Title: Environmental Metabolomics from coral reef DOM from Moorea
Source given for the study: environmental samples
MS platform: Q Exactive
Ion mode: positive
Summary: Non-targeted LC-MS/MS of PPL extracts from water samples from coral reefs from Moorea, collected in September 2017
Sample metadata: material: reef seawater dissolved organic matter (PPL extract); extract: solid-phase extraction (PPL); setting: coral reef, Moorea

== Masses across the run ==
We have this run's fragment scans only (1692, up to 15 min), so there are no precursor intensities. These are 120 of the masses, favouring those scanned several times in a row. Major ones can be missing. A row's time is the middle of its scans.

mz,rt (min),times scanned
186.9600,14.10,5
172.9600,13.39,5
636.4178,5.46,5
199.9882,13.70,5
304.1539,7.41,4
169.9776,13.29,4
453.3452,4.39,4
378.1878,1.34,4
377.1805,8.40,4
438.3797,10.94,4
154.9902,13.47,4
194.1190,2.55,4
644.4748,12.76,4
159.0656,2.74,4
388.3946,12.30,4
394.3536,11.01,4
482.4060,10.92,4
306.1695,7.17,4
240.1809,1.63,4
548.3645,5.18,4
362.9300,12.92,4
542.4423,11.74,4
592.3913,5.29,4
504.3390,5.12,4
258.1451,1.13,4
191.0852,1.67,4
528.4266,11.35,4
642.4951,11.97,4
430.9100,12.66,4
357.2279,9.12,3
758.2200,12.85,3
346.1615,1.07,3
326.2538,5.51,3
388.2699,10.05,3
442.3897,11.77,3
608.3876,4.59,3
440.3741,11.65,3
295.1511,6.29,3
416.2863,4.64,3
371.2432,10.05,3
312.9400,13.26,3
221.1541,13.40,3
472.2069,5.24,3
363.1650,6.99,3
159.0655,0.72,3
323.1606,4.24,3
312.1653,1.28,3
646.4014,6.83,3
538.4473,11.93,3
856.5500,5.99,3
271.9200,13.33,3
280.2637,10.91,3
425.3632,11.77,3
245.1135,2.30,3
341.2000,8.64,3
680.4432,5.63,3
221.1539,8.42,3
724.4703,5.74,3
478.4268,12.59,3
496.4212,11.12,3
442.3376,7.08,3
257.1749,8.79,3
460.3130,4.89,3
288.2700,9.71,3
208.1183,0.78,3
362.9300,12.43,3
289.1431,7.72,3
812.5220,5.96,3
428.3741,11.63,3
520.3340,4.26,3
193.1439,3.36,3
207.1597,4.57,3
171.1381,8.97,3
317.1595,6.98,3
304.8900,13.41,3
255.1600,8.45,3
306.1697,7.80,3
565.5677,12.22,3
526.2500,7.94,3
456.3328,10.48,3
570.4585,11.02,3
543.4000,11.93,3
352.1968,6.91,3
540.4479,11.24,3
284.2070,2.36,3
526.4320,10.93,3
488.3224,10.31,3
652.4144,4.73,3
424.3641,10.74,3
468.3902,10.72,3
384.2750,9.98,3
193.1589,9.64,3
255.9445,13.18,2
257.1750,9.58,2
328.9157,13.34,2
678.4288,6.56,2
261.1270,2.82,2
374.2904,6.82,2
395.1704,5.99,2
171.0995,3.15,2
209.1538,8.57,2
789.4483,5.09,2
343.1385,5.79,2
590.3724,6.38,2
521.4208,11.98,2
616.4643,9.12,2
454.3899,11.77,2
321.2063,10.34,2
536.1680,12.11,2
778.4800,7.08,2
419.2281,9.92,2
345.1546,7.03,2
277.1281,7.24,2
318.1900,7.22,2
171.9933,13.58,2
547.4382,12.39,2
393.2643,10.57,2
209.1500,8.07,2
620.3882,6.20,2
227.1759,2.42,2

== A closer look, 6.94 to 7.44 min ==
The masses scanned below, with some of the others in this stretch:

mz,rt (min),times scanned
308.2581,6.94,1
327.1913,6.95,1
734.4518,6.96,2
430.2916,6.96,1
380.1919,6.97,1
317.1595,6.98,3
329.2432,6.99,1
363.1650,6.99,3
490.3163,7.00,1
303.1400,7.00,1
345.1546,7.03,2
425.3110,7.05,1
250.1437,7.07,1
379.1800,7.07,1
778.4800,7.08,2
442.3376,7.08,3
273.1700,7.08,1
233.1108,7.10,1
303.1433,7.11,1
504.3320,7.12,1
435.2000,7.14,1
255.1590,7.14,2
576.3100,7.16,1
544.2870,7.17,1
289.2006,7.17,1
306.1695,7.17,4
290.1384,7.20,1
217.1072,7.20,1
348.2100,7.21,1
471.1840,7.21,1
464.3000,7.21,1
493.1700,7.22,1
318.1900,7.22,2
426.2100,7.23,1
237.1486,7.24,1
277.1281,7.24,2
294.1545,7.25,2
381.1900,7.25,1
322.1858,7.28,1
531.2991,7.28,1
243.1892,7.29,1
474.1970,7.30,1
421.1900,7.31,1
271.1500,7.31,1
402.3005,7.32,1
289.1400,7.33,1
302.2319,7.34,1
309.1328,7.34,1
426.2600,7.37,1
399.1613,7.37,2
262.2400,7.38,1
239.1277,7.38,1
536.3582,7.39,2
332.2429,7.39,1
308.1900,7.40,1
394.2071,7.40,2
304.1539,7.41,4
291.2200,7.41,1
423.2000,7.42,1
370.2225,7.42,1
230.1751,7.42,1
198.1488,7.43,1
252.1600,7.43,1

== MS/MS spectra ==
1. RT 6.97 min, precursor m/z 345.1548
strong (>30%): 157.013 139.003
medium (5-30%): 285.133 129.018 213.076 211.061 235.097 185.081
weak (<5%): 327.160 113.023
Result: Composition C16H25O8+; not identified further. Likely class: Carboxylic acids and derivatives.
Peaks: 285.133 C14H21O6+ (loss of C2H4O2); 235.097 C13H15O4+; 213.076 C10H13O5+; 211.061 C10H11O5+; 185.081 C9H13O4+; 157.013 C6H5O5+; 129.018 C5H5O4+; 113.023 C5H5O3+

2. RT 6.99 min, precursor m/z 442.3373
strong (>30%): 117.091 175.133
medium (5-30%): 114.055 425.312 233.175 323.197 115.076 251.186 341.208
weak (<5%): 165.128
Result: Likely PPG (7), CC(O)COC(C)COC(C)COC(C)COC(C)COC(C)COC(C)CO (C21H44O8, [M+NH4]+). Likely class: Organooxygen compounds.
Peaks: 425.312 C21H45O8+ (loss of NH3); 251.186 C12H27O5+; 233.175 C12H25O4+; 175.133 C9H19O3+; 165.128 C11H17O+; 117.091 C6H13O2+; 115.076 C6H11O2+
Possible structures for C21H44O8 [M+NH4]+ (probability): 0.74 PPG (7), CC(O)COC(C)COC(C)COC(C)COC(C)COC(C)COC(C)CO; 0.04 CC(O)COCC(C)OCC(C)OCC(C)OCC(C)OCC(C)OCC(C)O; 0.22 other

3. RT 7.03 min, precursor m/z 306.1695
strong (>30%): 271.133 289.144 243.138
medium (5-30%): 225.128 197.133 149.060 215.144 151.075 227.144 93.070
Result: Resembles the [M+NH4]+ spectrum of 11a-Hydroxy-4,4,9-trimethyl-9-vinyl-1,2,3,4,9,10,11,11a-octahydrodibenzo[c,e]oxepine-5,7-dione (C=CC1(C)C=C2C(=O)OC(=O)C3=C(CCCC3(C)C)C2(O)CC1, m/z 334.2013); the precursor differs by -C2H4. That gives C17H20O4 ([M+NH4]+). The formula is firmer than the structure.
Peaks: 289.144 C17H21O4+ (loss of NH3); 271.133 C17H19O3+ (loss of H2O + NH3); 243.138 C16H19O2+ (loss of CH5NO2); 227.144 C16H19O+ (loss of CH5NO3); 225.128 C16H17O+; 197.133 C15H17+; 93.070 C7H9+

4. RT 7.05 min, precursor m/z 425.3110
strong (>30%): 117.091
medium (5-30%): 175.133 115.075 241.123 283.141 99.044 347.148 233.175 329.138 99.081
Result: Elutes with scan 2, and together they fit one molecule, C21H44O8, as [M+NH4]+ there and [M+H]+ here. [M+H]+ of C21H44O8; probably PPG (7), CC(O)COC(C)COC(C)COC(C)COC(C)COC(C)COC(C)CO or a near isomer. Likely class: Organooxygen compounds.
Peaks: 283.141 C11H23O8+; 233.175 C12H25O4+; 175.133 C9H19O3+; 117.091 C6H13O2+; 115.075 C6H11O2+; 99.081 C6H11O+; 99.044 C5H7O2+
Possible structures for C21H44O8 [M+H]+ (probability): 0.48 PPG (7), CC(O)COC(C)COC(C)COC(C)COC(C)COC(C)COC(C)CO; 0.17 CC(O)COCC(C)OCC(C)OCC(C)OCC(C)OCC(C)OCC(C)O; 0.35 other

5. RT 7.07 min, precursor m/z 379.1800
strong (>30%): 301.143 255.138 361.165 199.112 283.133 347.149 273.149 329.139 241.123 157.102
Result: Reads as calcium adduct ion (CaC16H34NO4Cl+).

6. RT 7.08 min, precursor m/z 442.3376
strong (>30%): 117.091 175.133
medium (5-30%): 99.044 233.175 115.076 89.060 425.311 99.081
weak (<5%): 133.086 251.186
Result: Likely PPG (7), CC(O)COC(C)COC(C)COC(C)COC(C)COC(C)COC(C)CO (C21H44O8, [M+NH4]+). Likely class: Organooxygen compounds.
Peaks: 425.311 C21H45O8+ (loss of NH3); 251.186 C12H27O5+; 233.175 C12H25O4+; 175.133 C9H19O3+; 133.086 C6H13O3+; 117.091 C6H13O2+; 115.076 C6H11O2+; 99.081 C6H11O+; 99.044 C5H7O2+; 89.060 C4H9O2+ from *COC(C)CO
Possible structures for C21H44O8 [M+NH4]+ (probability): 0.74 PPG (7), CC(O)COC(C)COC(C)COC(C)COC(C)COC(C)COC(C)CO; 0.04 CC(O)COCC(C)OCC(C)OCC(C)OCC(C)OCC(C)OCC(C)O; 0.22 other

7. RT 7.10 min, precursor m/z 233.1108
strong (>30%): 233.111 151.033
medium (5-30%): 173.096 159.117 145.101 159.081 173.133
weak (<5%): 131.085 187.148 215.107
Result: [M+H]+ of C13H16N2S; a weak lead is N-Cyclohexyl-1,3-benzothiazol-2-amine, c1ccc2sc(NC3CCCCC3)nc2c1 or something close to it.
Peaks: 233.111 precursor; 173.133 C13H17+ (loss of N2S); 159.117 C12H15+ (loss of CH2N2S); 151.033 C7H7N2S+ (loss of C6H10); 145.101 C11H13+ (loss of C2H4N2S); 131.085 C10H11+
Possible structures for C13H16N2S [M+H]+ (probability): 0.12 N-Cyclohexyl-1,3-benzothiazol-2-amine, c1ccc2sc(NC3CCCCC3)nc2c1; 0.88 other

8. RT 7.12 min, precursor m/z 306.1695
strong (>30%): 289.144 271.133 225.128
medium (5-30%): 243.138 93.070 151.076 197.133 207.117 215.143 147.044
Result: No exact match. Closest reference: 11a-Hydroxy-4,4,9-trimethyl-9-vinyl-1,2,3,4,9,10,11,11a-octahydrodibenzo[c,e]oxepine-5,7-dione, C=CC1(C)C=C2C(=O)OC(=O)C3=C(CCCC3(C)C)C2(O)CC1 ([M+NH4]+ 334.2013), shifted by -28.0313 (-C2H4). So [M+NH4]+ of C17H20O4. The link is tentative.
Peaks: 289.144 C17H21O4+ (loss of NH3); 271.133 C17H19O3+ (loss of H2O + NH3); 243.138 C16H19O2+ (loss of CH5NO2); 225.128 C16H17O+; 207.117 C16H15+; 197.133 C15H17+; 93.070 C7H9+

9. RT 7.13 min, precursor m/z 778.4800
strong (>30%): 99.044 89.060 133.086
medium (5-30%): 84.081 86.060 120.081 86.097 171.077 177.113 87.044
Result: C35H72NO17+; most likely C35H68O17 as [M+NH4]+. No structure assigned.
Peaks: 177.113 C8H17O4+; 133.086 C6H13O3+; 99.044 C5H7O2+; 89.060 C4H9O2+; 87.044 C4H7O2+
Possible structures for C35H68O17 [M+NH4]+ (probability): 0.16 C#CCOCCOCCOCCOCCOCCOCCOCCOCCOCCOCCOCCOCCOCCOCCOCCOCCO; 0.84 other

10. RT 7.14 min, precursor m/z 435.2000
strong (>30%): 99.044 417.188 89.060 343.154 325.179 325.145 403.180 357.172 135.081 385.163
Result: Ion formula probably C23H31O8+. This scan alone may not settle the call.
Peaks: 385.163 C22H25O6+; 357.172 C21H25O5+ (loss of C2H6O3); 343.154 C20H23O5+ (loss of C3H8O3); 325.179 C21H25O3+; 325.145 C20H21O4+; 135.081 C9H11O+; 99.044 C5H7O2+; 89.060 C4H9O2+

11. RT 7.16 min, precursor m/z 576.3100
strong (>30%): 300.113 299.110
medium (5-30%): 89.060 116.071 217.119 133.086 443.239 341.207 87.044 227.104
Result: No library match. Formula: undetermined. By mass alone: 116.071 C5H10NO2+, 89.060 C4H9O2+, 87.044 C4H7O2+. Commonly read as 89.060 (polyethylene glycol unit), though other structures fit.

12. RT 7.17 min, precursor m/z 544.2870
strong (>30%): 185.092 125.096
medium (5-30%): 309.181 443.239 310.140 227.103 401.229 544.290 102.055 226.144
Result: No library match. Formula: undetermined. By mass alone: 102.055 C4H8NO2+.

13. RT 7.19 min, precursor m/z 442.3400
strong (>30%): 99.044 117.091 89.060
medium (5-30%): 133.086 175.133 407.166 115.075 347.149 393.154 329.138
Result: [M+NH4]+ of C21H44O8; a weak lead is PPG (7), CC(O)COC(C)COC(C)COC(C)COC(C)COC(C)COC(C)CO or something close to it.
Peaks: 175.133 C9H19O3+; 133.086 C6H13O3+; 117.091 C6H13O2+; 115.075 C6H11O2+; 99.044 C5H7O2+; 89.060 C4H9O2+
Possible structures for C21H44O8 [M+NH4]+ (probability): 0.08 PPG (7), CC(O)COC(C)COC(C)COC(C)COC(C)COC(C)COC(C)CO; 0.03 OCCCOCCCOCCCOCCCOCCCOCCCOCCCO; 0.89 other

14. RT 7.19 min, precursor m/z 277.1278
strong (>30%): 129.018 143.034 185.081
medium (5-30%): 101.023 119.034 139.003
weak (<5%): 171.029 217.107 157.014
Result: [M+H]+ of C12H20O7; best candidate, uncertain: CCCCOC(=O)CC(O)(CC(=O)OC)C(=O)OC. Likely class: Carboxylic acids and derivatives.
Peaks: 185.081 C9H13O4+ (loss of C3H8O3); 143.034 C6H7O4+; 129.018 C5H5O4+; 119.034 C4H7O4+; 101.023 C4H5O3+
Possible structures for C12H20O7 [M+H]+ (probability): 0.50 CCCCOC(=O)CC(O)(CC(=O)OC)C(=O)OC; 0.50 other

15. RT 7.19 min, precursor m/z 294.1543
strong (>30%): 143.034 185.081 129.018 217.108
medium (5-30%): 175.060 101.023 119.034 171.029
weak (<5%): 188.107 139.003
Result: Appears at about the same time as scan 14, and together they fit one molecule, C12H20O7, as [M+H]+ there and [M+NH4]+ here. [M+NH4]+ of C12H20O7; best candidate, uncertain: CCCCOC(=O)CC(O)(CC(=O)OC)C(=O)OC. Likely class: Carboxylic acids and derivatives.
Peaks: 217.108 C10H17O5+ (loss of C2H7NO2); 185.081 C9H13O4+; 175.060 C7H11O5+; 143.034 C6H7O4+; 129.018 C5H5O4+; 119.034 C4H7O4+; 101.023 C4H5O3+
Possible structures for C12H20O7 [M+NH4]+ (probability): 0.64 CCCCOC(=O)CC(O)(CC(=O)OC)C(=O)OC; 0.36 other

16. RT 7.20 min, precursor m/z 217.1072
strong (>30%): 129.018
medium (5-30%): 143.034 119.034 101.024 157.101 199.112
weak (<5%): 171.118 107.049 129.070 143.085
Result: C10H17O5+; most likely C10H16O5 as [M+H]+. No structure assigned.
Peaks: 143.034 C6H7O4+ (loss of C4H10O); 129.018 C5H5O4+ (loss of C5H12O); 119.034 C4H7O4+ (loss of C6H10O); 107.049 C7H7O+; 101.024 C4H5O3+

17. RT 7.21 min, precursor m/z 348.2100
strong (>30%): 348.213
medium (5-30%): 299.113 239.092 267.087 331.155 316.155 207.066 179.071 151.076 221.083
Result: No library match. Formula: undetermined.

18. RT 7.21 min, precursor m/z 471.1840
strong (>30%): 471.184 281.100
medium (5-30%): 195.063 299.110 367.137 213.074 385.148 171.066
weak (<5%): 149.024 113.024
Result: Likely CC(O)CC(=O)OC(C)CC(=O)OC(C)CC(=O)OC(C)CC(=O)OC(C)CC(=O)O (C20H32O11, [M+Na]+). Likely class: Carboxylic acids and derivatives.
Peaks: 471.184 precursor; 367.137 C16H24NaO8+; 299.110 C12H20NaO7+; 281.100 C12H18NaO6+; 213.074 C8H14NaO5+; 195.063 C8H12NaO4+; 171.066 C8H11O4+; 149.024 C8H5O3+; 113.024 C5H5O3+
Possible structures for C20H32O11 [M+Na]+ (probability): 0.77 CC(O)CC(=O)OC(C)CC(=O)OC(C)CC(=O)OC(C)CC(=O)OC(C)CC(=O)O; 0.23 other

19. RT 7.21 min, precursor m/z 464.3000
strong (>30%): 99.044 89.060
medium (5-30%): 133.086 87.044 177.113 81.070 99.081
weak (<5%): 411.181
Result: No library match. Tentative formulas, best first: C26H42NO6+, score 0.43. By mass alone: 89.060 C4H9O2+, 87.044 C4H7O2+, 81.070 C6H9+. Commonly read as 89.060 (polyethylene glycol unit), though other structures fit.

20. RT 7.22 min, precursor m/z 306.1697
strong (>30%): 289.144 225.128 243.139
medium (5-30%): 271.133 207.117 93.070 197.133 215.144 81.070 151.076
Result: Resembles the [M+NH4]+ spectrum of 11a-Hydroxy-4,4,9-trimethyl-9-vinyl-1,2,3,4,9,10,11,11a-octahydrodibenzo[c,e]oxepine-5,7-dione (C=CC1(C)C=C2C(=O)OC(=O)C3=C(CCCC3(C)C)C2(O)CC1, m/z 334.2013); the precursor differs by -C2H4. Formula C17H20O4, [M+NH4]+. The link is tentative.
Peaks: 289.144 C17H21O4+ (loss of NH3); 271.133 C17H19O3+ (loss of H2O + NH3); 243.139 C16H19O2+ (loss of CH5NO2); 225.128 C16H17O+; 207.117 C16H15+; 197.133 C15H17+; 93.070 C7H9+

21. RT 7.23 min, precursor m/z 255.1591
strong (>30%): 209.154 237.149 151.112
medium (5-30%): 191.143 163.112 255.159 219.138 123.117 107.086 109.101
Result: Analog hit: a known compound | CC(C(=O)O)=C1CCC2(C)CCC(O)C(C)C2C1=O | [M+H]+ | delta -12.0000 | -C. Ion C14H23O4+, neutral C14H22O4. The link is tentative.
Peaks: 255.159 precursor; 237.149 C14H21O3+ (loss of H2O); 219.138 C14H19O2+ (loss of 2 H2O); 209.154 C13H21O2+ (loss of CH2O2); 191.143 C13H19O+ (loss of CH2O2 + H2O); 163.112 C11H15O+ (loss of C3H8O3); 123.117 C9H15+; 109.101 C8H13+; 107.086 C8H11+

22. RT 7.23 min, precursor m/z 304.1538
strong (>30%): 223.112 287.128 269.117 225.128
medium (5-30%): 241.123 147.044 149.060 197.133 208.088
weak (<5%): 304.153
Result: C17H22NO4+; most likely C17H18O4 as [M+NH4]+. No structure assigned.
Peaks: 304.153 precursor; 287.128 C17H19O4+ (loss of NH3); 269.117 C17H17O3+ (loss of H2O + NH3); 241.123 C16H17O2+ (loss of CH5NO2); 225.128 C16H17O+ (loss of CH5NO3); 223.112 C16H15O+; 197.133 C15H17+; 149.060 C9H9O2+; 147.044 C9H7O2+

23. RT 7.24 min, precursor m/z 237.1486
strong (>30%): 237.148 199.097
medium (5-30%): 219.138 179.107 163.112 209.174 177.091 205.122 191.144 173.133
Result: Composition C14H21O3+; not identified further.
Peaks: 237.148 precursor; 219.138 C14H19O2+ (loss of H2O); 205.122 C13H17O2+ (loss of CH4O); 191.144 C13H19O+ (loss of CH2O2); 179.107 C11H15O2+ (loss of C3H6O); 177.091 C11H13O2+ (loss of C3H8O); 173.133 C13H17+ (loss of CH2O2 + H2O); 163.112 C11H15O+ (loss of C3H6O2)

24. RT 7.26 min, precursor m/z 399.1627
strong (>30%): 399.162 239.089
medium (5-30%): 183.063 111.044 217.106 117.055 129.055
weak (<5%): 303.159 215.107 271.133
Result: C17H28NaO9+; most likely C17H28O9 as [M+Na]+. No structure assigned. This scan alone may not settle the call.
Peaks: 399.162 precursor; 303.159 C16H24NaO4+ (loss of CH4O5); 239.089 C10H16NaO5+; 215.107 C14H15O2+; 183.063 C7H12NaO4+; 129.055 C6H9O3+; 117.055 C5H9O3+; 111.044 C6H7O2+

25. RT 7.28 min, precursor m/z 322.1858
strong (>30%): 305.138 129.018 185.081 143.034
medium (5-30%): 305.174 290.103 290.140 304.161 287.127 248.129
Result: Composition C14H28NO7+; not identified further. This scan alone may not settle the call.

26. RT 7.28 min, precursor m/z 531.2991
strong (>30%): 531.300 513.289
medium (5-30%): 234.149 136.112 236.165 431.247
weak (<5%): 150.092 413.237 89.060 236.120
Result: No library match. Tentative formulas, best first: C36H39N2O2+, score 0.21. Precursor loses H2O to 513.289. By mass alone: 136.112 C9H14N+, 89.060 C4H9O2+.

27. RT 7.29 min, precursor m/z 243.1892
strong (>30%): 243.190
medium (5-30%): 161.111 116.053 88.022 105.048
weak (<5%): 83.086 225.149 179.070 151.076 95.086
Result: Composition C13H27N2S+; not identified further. This scan alone may not settle the call.
Peaks: 243.190 precursor; 161.111 C7H17N2S+ (loss of C6H10); 116.053 C5H10NS+; 105.048 C3H9N2S+; 95.086 C7H11+; 88.022 C3H6NS+; 83.086 C6H11+

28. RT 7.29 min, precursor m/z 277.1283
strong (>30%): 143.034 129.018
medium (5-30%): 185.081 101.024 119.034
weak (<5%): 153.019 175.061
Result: [M+H]+ of C12H20O7; best candidate, uncertain: CCCCOC(=O)CC(O)(CC(=O)OC)C(=O)OC. Likely class: Carboxylic acids and derivatives.
Peaks: 185.081 C9H13O4+ (loss of C3H8O3); 143.034 C6H7O4+; 129.018 C5H5O4+; 119.034 C4H7O4+; 101.024 C4H5O3+
Possible structures for C12H20O7 [M+H]+ (probability): 0.50 CCCCOC(=O)CC(O)(CC(=O)OC)C(=O)OC; 0.50 other

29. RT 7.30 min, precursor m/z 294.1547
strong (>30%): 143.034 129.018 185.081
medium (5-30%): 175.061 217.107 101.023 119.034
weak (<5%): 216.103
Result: Appears at about the same time as scan 14, and the two masses fit one molecule, C12H20O7, as [M+H]+ there and [M+NH4]+ here. [M+NH4]+ of C12H20O7; best candidate, uncertain: CCCCOC(=O)CC(O)(CC(=O)OC)C(=O)OC. Likely class: Carboxylic acids and derivatives.
Peaks: 217.107 C10H17O5+ (loss of C2H7NO2); 185.081 C9H13O4+; 175.061 C7H11O5+; 143.034 C6H7O4+; 129.018 C5H5O4+; 119.034 C4H7O4+; 101.023 C4H5O3+
Possible structures for C12H20O7 [M+NH4]+ (probability): 0.64 CCCCOC(=O)CC(O)(CC(=O)OC)C(=O)OC; 0.36 other

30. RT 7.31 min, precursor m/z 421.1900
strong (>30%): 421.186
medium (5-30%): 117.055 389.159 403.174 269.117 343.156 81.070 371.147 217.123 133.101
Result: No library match. Formula: undetermined. By mass alone: 133.101 C10H13+, 117.055 C5H9O3+, 81.070 C6H9+.

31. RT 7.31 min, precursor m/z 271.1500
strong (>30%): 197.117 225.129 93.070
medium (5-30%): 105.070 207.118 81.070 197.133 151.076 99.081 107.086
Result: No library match. Formula: undetermined. By mass alone: 107.086 C8H11+, 105.070 C8H9+, 93.070 C7H9+, 81.070 C6H9+.

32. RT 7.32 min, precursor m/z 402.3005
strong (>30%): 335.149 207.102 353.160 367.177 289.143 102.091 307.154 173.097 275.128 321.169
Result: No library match. Formula: undetermined.

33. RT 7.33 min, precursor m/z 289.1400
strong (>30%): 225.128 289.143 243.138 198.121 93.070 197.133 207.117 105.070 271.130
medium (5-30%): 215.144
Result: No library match. Formula: undetermined. Precursor loses H2O to 271.130. By mass alone: 105.070 C8H9+, 93.070 C7H9+.

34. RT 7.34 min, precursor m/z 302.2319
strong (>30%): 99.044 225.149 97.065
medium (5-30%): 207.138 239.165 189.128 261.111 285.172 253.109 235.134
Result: Ion formula probably C16H32NO4+. This scan alone may not settle the call.
Peaks: 239.165 C14H23O3+; 225.149 C13H21O3+; 207.138 C13H19O2+; 189.128 C13H17O+; 99.044 C5H7O2+; 97.065 C6H9O+

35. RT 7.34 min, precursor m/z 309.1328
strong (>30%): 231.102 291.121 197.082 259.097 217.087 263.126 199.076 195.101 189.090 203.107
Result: C16H21O6+; most likely C16H20O6 as [M+H]+. No structure assigned.
Peaks: 259.097 C15H15O4+; 231.102 C14H15O3+ (loss of C2H6O3); 217.087 C13H13O3+ (loss of C3H8O3); 203.107 C13H15O2+; 199.076 C13H11O2+; 197.082 C10H13O4+; 195.101 C11H15O3+; 189.090 C12H13O2+

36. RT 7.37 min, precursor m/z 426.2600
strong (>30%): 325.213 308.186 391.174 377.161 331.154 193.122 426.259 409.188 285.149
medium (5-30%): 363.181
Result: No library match. Formula: undetermined.

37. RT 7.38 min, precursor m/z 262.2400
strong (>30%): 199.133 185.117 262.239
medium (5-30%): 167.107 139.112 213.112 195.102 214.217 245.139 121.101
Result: Ion formula probably C14H32NO3+. This scan alone may not settle the call.

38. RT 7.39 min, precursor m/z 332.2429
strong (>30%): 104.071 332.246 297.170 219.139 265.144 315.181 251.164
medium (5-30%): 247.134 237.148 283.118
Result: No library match. Formula: undetermined. By mass alone: 104.071 C4H10NO2+.

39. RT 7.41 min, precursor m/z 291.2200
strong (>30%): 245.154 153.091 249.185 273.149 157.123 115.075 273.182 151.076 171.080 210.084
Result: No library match. Formula: undetermined.

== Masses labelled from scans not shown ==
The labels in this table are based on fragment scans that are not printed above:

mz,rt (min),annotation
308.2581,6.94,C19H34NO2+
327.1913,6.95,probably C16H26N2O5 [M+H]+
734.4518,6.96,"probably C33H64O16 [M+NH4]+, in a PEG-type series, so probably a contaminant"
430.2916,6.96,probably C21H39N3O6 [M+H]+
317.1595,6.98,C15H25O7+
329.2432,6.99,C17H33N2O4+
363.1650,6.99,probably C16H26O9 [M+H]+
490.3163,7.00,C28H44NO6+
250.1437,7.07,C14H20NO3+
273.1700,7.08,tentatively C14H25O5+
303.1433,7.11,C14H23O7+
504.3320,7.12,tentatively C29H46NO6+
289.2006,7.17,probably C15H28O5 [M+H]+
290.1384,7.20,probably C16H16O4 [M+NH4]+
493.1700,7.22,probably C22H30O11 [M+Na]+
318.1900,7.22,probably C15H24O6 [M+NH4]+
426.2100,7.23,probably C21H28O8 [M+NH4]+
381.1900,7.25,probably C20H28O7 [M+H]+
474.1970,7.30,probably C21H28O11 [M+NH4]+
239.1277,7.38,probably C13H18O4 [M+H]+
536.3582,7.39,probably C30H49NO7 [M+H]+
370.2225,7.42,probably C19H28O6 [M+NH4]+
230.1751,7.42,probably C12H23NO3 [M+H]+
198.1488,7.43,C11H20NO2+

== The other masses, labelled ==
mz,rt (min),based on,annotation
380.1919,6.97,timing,probably [M+NH4]+ of the molecule that gives 363.1650 (C16H26O9)
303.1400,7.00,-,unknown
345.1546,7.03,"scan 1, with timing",probably [M+H-H2O]+ of the molecule that gives 363.1650 (C16H26O9)
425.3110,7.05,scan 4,"likely PPG (7) or an isomer, C21H44O8 [M+H]+, usually a lab contaminant"
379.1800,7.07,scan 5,probably a calcium adduct ion
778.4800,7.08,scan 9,"probably C35H68O17 [M+NH4]+, in a PEG-type series, so probably a contaminant"
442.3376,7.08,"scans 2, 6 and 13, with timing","probably [M+NH4]+ of the molecule that gives 425.3110 (likely PPG (7) or an isomer), usually a lab contaminant"
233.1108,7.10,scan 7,"tentatively N-Cyclohexyl-1,3-benzothiazol-2-amine or an isomer, C13H16N2S [M+H]+, usually a lab contaminant"
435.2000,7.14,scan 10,tentatively C23H31O8+
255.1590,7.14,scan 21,probably C14H22O4 [M+H]+
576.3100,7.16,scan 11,unknown
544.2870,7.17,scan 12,unknown
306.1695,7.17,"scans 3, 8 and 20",probably C17H20O4 [M+NH4]+
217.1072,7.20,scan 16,probably C10H16O5 [M+H]+
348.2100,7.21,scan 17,unknown
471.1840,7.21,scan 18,"likely CC(O)CC(=O)OC(C)CC(=O)OC(C)CC(=O)OC(C)CC(=O)OC(C)CC(=O)O, C20H32O11 [M+Na]+"
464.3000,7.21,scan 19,unknown
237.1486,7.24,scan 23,C14H21O3+
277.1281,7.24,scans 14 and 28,"tentatively CCCCOC(=O)CC(O)(CC(=O)OC)C(=O)OC, C12H20O7 [M+H]+, usually a lab contaminant"
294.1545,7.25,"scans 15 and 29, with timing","probably [M+NH4]+ of the molecule that gives 277.1281 (tentatively CCCCOC(=O)CC(O)(CC(=O)OC)C(=O)OC), usually a lab contaminant"
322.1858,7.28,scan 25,probably C14H28NO7+
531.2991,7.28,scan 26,unknown
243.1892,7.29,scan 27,probably C13H27N2S+
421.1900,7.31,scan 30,unknown
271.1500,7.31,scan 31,unknown
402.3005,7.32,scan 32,unknown
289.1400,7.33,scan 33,unknown
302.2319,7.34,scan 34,tentatively C16H32NO4+
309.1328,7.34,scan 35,probably C16H20O6 [M+H]+
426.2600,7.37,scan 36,unknown
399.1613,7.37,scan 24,probably C17H28O9 [M+Na]+
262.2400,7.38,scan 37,tentatively C14H32NO3+
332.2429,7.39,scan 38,unknown
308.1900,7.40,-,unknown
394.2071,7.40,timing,probably [M+NH4]+ of the molecule that gives 399.1613 (C17H28O9)
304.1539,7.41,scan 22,probably C17H18O4 [M+NH4]+
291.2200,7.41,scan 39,unknown
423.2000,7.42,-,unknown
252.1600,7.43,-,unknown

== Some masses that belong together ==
- At 6.99 min, 3 masses probably come from one molecule, C16H26O9: 363.1650 [M+H]+, 380.1919 [M+NH4]+ and 345.1546 [M+H-H2O]+.
- At 7.05 min, 2 masses probably come from one molecule, likely PPG (7) or an isomer (C21H44O8), usually a lab contaminant: 425.3110 [M+H]+ and 442.3376 [M+NH4]+.
- At 7.24 min, 2 masses probably come from one molecule, tentatively CCCCOC(=O)CC(O)(CC(=O)OC)C(=O)OC (C12H20O7), usually a lab contaminant: 277.1281 [M+H]+ and 294.1545 [M+NH4]+.
- At 7.37 min, 2 masses probably come from one molecule, C17H28O9: 399.1613 [M+Na]+ and 394.2071 [M+NH4]+.